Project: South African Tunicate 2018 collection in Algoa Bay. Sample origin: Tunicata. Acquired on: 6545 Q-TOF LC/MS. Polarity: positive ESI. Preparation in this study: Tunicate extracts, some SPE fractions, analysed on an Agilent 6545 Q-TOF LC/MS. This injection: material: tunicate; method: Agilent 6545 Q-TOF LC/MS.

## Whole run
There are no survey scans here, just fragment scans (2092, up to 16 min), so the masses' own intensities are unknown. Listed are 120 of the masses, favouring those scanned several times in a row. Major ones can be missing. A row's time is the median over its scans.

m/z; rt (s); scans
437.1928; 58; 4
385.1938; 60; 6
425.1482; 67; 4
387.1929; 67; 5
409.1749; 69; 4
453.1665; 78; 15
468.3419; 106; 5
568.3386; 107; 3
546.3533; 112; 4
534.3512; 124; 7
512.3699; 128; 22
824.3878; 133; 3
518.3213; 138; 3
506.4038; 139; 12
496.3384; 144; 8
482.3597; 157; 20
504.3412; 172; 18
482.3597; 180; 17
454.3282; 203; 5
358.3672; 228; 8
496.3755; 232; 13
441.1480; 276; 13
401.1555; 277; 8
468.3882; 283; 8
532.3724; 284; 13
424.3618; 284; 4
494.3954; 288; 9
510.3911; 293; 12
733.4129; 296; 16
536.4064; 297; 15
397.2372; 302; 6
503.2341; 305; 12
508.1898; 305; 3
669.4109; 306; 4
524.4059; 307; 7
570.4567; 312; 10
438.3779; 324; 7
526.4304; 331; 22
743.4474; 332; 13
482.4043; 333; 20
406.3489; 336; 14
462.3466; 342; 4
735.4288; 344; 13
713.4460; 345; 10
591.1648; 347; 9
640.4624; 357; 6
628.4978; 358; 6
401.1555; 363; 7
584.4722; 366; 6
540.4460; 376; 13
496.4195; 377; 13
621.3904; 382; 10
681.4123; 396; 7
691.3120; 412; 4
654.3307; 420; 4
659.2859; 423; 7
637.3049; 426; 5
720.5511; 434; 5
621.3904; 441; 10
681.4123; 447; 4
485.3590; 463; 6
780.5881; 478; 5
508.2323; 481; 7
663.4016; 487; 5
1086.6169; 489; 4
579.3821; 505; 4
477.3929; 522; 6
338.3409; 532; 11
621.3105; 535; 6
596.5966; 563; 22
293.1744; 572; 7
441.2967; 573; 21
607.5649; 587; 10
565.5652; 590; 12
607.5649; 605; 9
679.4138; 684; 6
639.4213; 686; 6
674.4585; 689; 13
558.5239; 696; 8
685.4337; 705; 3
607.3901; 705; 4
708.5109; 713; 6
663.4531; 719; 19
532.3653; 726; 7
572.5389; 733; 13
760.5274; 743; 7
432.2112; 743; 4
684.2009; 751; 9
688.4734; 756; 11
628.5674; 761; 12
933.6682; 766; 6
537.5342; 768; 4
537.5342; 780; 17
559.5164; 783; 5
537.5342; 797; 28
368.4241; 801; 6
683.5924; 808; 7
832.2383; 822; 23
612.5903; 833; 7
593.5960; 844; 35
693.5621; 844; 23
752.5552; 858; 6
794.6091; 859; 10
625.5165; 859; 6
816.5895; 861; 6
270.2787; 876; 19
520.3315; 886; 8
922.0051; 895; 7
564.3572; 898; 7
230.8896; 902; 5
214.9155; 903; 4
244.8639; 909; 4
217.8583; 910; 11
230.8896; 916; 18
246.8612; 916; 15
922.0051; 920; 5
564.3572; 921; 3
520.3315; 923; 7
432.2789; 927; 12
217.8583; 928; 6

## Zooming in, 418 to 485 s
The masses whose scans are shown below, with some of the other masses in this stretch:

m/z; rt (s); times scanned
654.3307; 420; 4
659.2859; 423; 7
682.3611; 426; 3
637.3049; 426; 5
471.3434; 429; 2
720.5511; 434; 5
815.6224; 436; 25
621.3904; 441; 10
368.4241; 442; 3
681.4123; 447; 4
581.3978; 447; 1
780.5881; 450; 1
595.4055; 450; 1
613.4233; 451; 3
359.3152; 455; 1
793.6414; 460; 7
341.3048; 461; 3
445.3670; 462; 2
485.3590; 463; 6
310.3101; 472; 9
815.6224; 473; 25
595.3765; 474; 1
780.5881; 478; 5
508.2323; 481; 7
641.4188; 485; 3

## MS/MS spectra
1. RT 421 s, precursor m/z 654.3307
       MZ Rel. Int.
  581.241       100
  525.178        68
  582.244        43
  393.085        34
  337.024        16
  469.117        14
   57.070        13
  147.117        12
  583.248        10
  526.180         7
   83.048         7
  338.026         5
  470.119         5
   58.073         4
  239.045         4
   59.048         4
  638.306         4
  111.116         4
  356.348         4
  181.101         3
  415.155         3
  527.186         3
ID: C33H54NO8P2+; most likely C33H50O8P2 as [M+NH4]+. No structure assigned.
Ranked candidates for C33H50O8P2 [M+NH4]+:
- CC(C)(C)c1ccc(OP2(=O)OCC3(CO2)COP(=O)(Oc2ccc(C(C)(C)C)cc2C(C)(C)C)OC3)c(C(C)(C)C)c1 (0.46)
- other (0.54)

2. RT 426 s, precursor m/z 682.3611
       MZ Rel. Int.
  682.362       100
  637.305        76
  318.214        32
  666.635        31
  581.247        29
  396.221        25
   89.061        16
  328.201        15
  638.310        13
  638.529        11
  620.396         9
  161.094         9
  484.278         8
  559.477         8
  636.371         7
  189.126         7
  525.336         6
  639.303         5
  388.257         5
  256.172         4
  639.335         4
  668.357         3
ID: Mass differences fit C2H7N to 637.305. By mass alone: 89.061 C4H9O2+. Possible markers: 89.061 (polyethylene glycol unit).

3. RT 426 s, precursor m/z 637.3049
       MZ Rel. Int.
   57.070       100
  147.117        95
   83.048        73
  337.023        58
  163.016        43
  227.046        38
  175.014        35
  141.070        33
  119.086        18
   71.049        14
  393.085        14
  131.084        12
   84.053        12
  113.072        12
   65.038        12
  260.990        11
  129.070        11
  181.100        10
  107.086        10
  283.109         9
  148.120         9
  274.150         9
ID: [M+Na]+ of C23H46N6O13; a weak lead is Neomycin, NCC1OC(OC2C(CO)OC(OC3C(O)C(N)CC(N)C3OC3OC(CN)C(O)C(O)C3N)C2O)C(N)C(O)C1O or something close to it. This scan alone may not settle the call.

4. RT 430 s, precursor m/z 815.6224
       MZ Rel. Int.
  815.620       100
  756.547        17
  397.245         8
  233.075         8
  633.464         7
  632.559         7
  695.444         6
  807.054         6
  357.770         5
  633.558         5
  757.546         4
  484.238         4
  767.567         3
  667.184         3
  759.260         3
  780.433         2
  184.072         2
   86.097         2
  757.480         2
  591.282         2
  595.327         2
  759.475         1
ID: Mass differences fit C3H9N to 756.547. Ion formula probably C43H89N2NaO8P+. Another ion of the same compound would help confirm this.

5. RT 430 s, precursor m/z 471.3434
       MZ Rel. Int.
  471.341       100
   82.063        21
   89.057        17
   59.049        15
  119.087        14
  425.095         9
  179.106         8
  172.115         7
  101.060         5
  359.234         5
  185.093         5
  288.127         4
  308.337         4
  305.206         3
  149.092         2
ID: By mass alone: 149.092 C5H13N2O3+, 101.060 C5H9O2+, 59.049 C3H7O+.

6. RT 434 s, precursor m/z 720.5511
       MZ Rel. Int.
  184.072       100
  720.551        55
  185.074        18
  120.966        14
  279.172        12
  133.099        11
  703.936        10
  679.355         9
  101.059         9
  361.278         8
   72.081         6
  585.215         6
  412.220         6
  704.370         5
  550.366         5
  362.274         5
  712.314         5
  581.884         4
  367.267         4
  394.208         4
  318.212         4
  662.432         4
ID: Level 3: PC 31:0 | C39H78NO8P | [M+H]+.

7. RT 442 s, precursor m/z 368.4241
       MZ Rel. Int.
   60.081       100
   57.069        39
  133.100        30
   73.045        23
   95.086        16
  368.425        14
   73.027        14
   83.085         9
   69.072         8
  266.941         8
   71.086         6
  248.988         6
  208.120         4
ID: [M]+ of C25H54N; a weak lead is docosyl(trimethyl)azanium, CCCCCCCCCCCCCCCCCCCCCC[N+](C)(C)C or something close to it. Likely class: Organonitrogen compounds.
Ranked candidates for C25H54N [M]+:
- docosyl(trimethyl)azanium, CCCCCCCCCCCCCCCCCCCCCC[N+](C)(C)C (0.38)
- other (0.62)

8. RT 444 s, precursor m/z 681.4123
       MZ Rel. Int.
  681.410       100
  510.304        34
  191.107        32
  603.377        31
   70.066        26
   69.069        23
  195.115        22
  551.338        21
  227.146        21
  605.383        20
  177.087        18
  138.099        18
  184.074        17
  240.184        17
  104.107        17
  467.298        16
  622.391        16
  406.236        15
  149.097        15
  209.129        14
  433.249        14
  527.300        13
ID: By mass alone: 149.097 C10H13O+, 104.107 C5H14NO+, 70.066 C4H8N+, 69.069 C5H9+. Possible markers: 104.107 (choline), 70.066 (proline immonium).

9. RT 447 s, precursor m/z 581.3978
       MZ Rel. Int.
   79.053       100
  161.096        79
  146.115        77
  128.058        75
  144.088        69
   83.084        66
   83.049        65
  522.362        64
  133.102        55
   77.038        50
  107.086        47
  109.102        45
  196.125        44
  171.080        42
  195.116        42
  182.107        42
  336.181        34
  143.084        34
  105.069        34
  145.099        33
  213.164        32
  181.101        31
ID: By mass alone: 133.102 C10H13+, 109.102 C8H13+, 107.086 C8H11+, 79.053 C6H7+, 77.038 C6H5+.

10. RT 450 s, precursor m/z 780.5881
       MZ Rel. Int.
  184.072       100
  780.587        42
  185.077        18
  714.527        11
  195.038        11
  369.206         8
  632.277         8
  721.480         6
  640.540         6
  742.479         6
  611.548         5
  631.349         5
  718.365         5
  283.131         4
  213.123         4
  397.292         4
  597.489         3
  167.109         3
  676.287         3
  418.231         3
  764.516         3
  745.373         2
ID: Ion formula probably C45H83NO7P+.

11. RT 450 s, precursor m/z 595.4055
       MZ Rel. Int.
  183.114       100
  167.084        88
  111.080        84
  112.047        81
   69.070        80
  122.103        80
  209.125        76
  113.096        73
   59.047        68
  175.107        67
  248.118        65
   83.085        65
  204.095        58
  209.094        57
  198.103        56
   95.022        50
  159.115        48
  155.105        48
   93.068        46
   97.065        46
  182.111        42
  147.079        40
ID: By mass alone: 97.065 C6H9O+, 83.085 C6H11+, 69.070 C5H9+.

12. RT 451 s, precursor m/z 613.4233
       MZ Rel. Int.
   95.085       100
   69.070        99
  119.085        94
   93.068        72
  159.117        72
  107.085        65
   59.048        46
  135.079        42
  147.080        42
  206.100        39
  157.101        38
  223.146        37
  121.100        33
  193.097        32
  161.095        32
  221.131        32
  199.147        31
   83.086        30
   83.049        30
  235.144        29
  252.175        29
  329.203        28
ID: By mass alone: 159.117 C12H15+, 119.085 C9H11+, 107.085 C8H11+, 95.085 C7H11+, 69.070 C5H9+.

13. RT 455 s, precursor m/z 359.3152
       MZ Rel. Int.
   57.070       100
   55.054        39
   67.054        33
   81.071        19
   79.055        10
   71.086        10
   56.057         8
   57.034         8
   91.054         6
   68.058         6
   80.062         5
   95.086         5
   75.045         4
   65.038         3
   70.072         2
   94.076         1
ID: Tentatively the lipid MG 18:0 (C21H42O4, [M+H]+).

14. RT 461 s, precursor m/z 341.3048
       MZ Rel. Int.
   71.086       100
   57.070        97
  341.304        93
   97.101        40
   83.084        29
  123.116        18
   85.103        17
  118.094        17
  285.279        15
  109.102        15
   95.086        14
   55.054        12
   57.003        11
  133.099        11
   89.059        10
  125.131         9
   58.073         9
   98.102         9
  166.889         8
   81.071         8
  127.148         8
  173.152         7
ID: Tentatively the lipid MG 18:0 (C21H42O4, [M+H-H2O]+).

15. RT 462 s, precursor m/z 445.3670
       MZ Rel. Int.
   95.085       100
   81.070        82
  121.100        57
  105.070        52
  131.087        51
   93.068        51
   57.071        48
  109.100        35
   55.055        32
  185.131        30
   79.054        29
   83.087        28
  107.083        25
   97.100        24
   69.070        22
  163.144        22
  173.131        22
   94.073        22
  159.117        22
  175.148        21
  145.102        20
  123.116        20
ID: The ion is C29H49O3+. This scan alone may not settle the call.

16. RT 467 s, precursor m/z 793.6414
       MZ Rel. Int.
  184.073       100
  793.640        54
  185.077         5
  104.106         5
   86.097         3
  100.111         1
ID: C43H90N2O8P+; most likely C43H86NO8P as [M+NH4]+. No structure assigned. Likely class: Glycerophospholipids.

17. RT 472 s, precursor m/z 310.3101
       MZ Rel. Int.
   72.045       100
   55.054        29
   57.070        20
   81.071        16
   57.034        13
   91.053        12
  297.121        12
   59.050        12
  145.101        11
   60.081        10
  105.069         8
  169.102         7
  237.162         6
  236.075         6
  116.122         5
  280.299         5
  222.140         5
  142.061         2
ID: C20H40NO+; most likely C20H39NO as [M+H]+. No structure assigned.
Ranked candidates for C20H39NO [M+H]+:
- N-[(Z)-octadec-9-enyl]acetamide, CCCCCCCCC=CCCCCCCCCNC(C)=O (0.33)
- other (0.67)

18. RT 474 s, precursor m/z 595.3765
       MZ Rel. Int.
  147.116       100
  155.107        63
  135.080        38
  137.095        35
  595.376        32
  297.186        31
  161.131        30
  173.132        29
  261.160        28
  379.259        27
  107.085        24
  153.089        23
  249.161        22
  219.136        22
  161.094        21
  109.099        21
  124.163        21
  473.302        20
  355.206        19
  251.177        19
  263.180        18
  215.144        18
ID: By mass alone: 173.132 C13H17+, 155.107 C9H15O2+, 107.085 C8H11+.

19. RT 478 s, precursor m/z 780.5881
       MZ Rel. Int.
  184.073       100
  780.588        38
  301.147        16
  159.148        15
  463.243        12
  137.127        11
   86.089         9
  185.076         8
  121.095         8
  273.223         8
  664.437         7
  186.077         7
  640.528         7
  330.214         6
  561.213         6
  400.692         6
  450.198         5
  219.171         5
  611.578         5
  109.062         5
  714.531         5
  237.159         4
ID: Ion formula probably C45H83NO7P+. Likely class: Glycerophospholipids.

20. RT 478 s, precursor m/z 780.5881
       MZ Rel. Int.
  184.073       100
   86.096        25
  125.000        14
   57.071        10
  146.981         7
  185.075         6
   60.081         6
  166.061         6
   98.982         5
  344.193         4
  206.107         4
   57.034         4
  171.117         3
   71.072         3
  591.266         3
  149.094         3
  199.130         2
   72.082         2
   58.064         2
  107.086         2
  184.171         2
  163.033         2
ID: C45H83NO7P+; most likely C45H82NO7P as [M+H]+. No structure assigned. Likely class: Glycerophospholipids.

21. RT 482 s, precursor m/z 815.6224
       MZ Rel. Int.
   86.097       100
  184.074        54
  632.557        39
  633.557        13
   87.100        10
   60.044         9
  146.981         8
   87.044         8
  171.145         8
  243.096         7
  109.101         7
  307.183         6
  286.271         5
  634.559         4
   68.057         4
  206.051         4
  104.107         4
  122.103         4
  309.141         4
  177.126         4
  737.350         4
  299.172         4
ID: By mass alone: 109.101 C8H13+, 87.044 C4H7O2+, 86.097 C5H12N+, 60.044 C2H6NO+.

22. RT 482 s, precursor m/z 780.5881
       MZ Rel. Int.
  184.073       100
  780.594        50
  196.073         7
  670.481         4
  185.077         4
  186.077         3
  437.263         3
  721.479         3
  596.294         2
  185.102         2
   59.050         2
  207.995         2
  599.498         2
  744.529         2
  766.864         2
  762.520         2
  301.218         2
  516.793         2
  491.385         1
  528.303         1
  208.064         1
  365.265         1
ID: The ion is C45H83NO7P+. Likely class: Glycerophospholipids.

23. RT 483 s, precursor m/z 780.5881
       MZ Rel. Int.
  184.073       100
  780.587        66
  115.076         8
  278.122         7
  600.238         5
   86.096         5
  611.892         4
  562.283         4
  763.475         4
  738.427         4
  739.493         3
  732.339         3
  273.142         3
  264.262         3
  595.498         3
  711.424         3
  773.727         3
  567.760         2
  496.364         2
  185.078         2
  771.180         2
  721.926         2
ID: Ion formula probably C45H83NO7P+. Likely class: Glycerophospholipids.

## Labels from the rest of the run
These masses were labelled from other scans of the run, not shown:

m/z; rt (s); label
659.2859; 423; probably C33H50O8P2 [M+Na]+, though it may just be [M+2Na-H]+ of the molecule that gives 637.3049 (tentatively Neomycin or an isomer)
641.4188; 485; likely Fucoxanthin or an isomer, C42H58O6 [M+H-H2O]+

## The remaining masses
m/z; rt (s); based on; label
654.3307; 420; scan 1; probably C33H50O8P2 [M+NH4]+
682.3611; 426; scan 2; unknown
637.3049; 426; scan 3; tentatively Neomycin or an isomer, C23H46N6O13 [M+Na]+
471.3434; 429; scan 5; unknown
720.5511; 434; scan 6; PC 31:0, C39H78NO8P [M+H]+
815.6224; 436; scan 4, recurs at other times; tentatively C43H89N2NaO8P+ (perhaps background, or a peak's tail)
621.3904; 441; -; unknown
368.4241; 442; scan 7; tentatively docosyl(trimethyl)azanium or an isomer, C25H54N [M]+, usually a lab contaminant
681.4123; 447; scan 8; unknown
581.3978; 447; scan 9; unknown
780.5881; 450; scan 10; tentatively C45H83NO7P+
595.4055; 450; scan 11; unknown
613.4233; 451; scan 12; unknown
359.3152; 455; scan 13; tentatively MG 18:0, C21H42O4 [M+H]+
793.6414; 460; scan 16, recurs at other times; probably C43H86NO8P [M+NH4]+ (perhaps background, or a peak's tail)
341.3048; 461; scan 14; tentatively MG 18:0, C21H42O4 [M+H-H2O]+
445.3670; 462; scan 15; probably C29H49O3+
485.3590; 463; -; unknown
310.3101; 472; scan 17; probably C20H39NO [M+H]+
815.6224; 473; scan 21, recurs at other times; unknown (perhaps background, or a peak's tail)
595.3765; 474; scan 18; unknown
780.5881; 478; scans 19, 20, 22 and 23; probably C45H82NO7P [M+H]+
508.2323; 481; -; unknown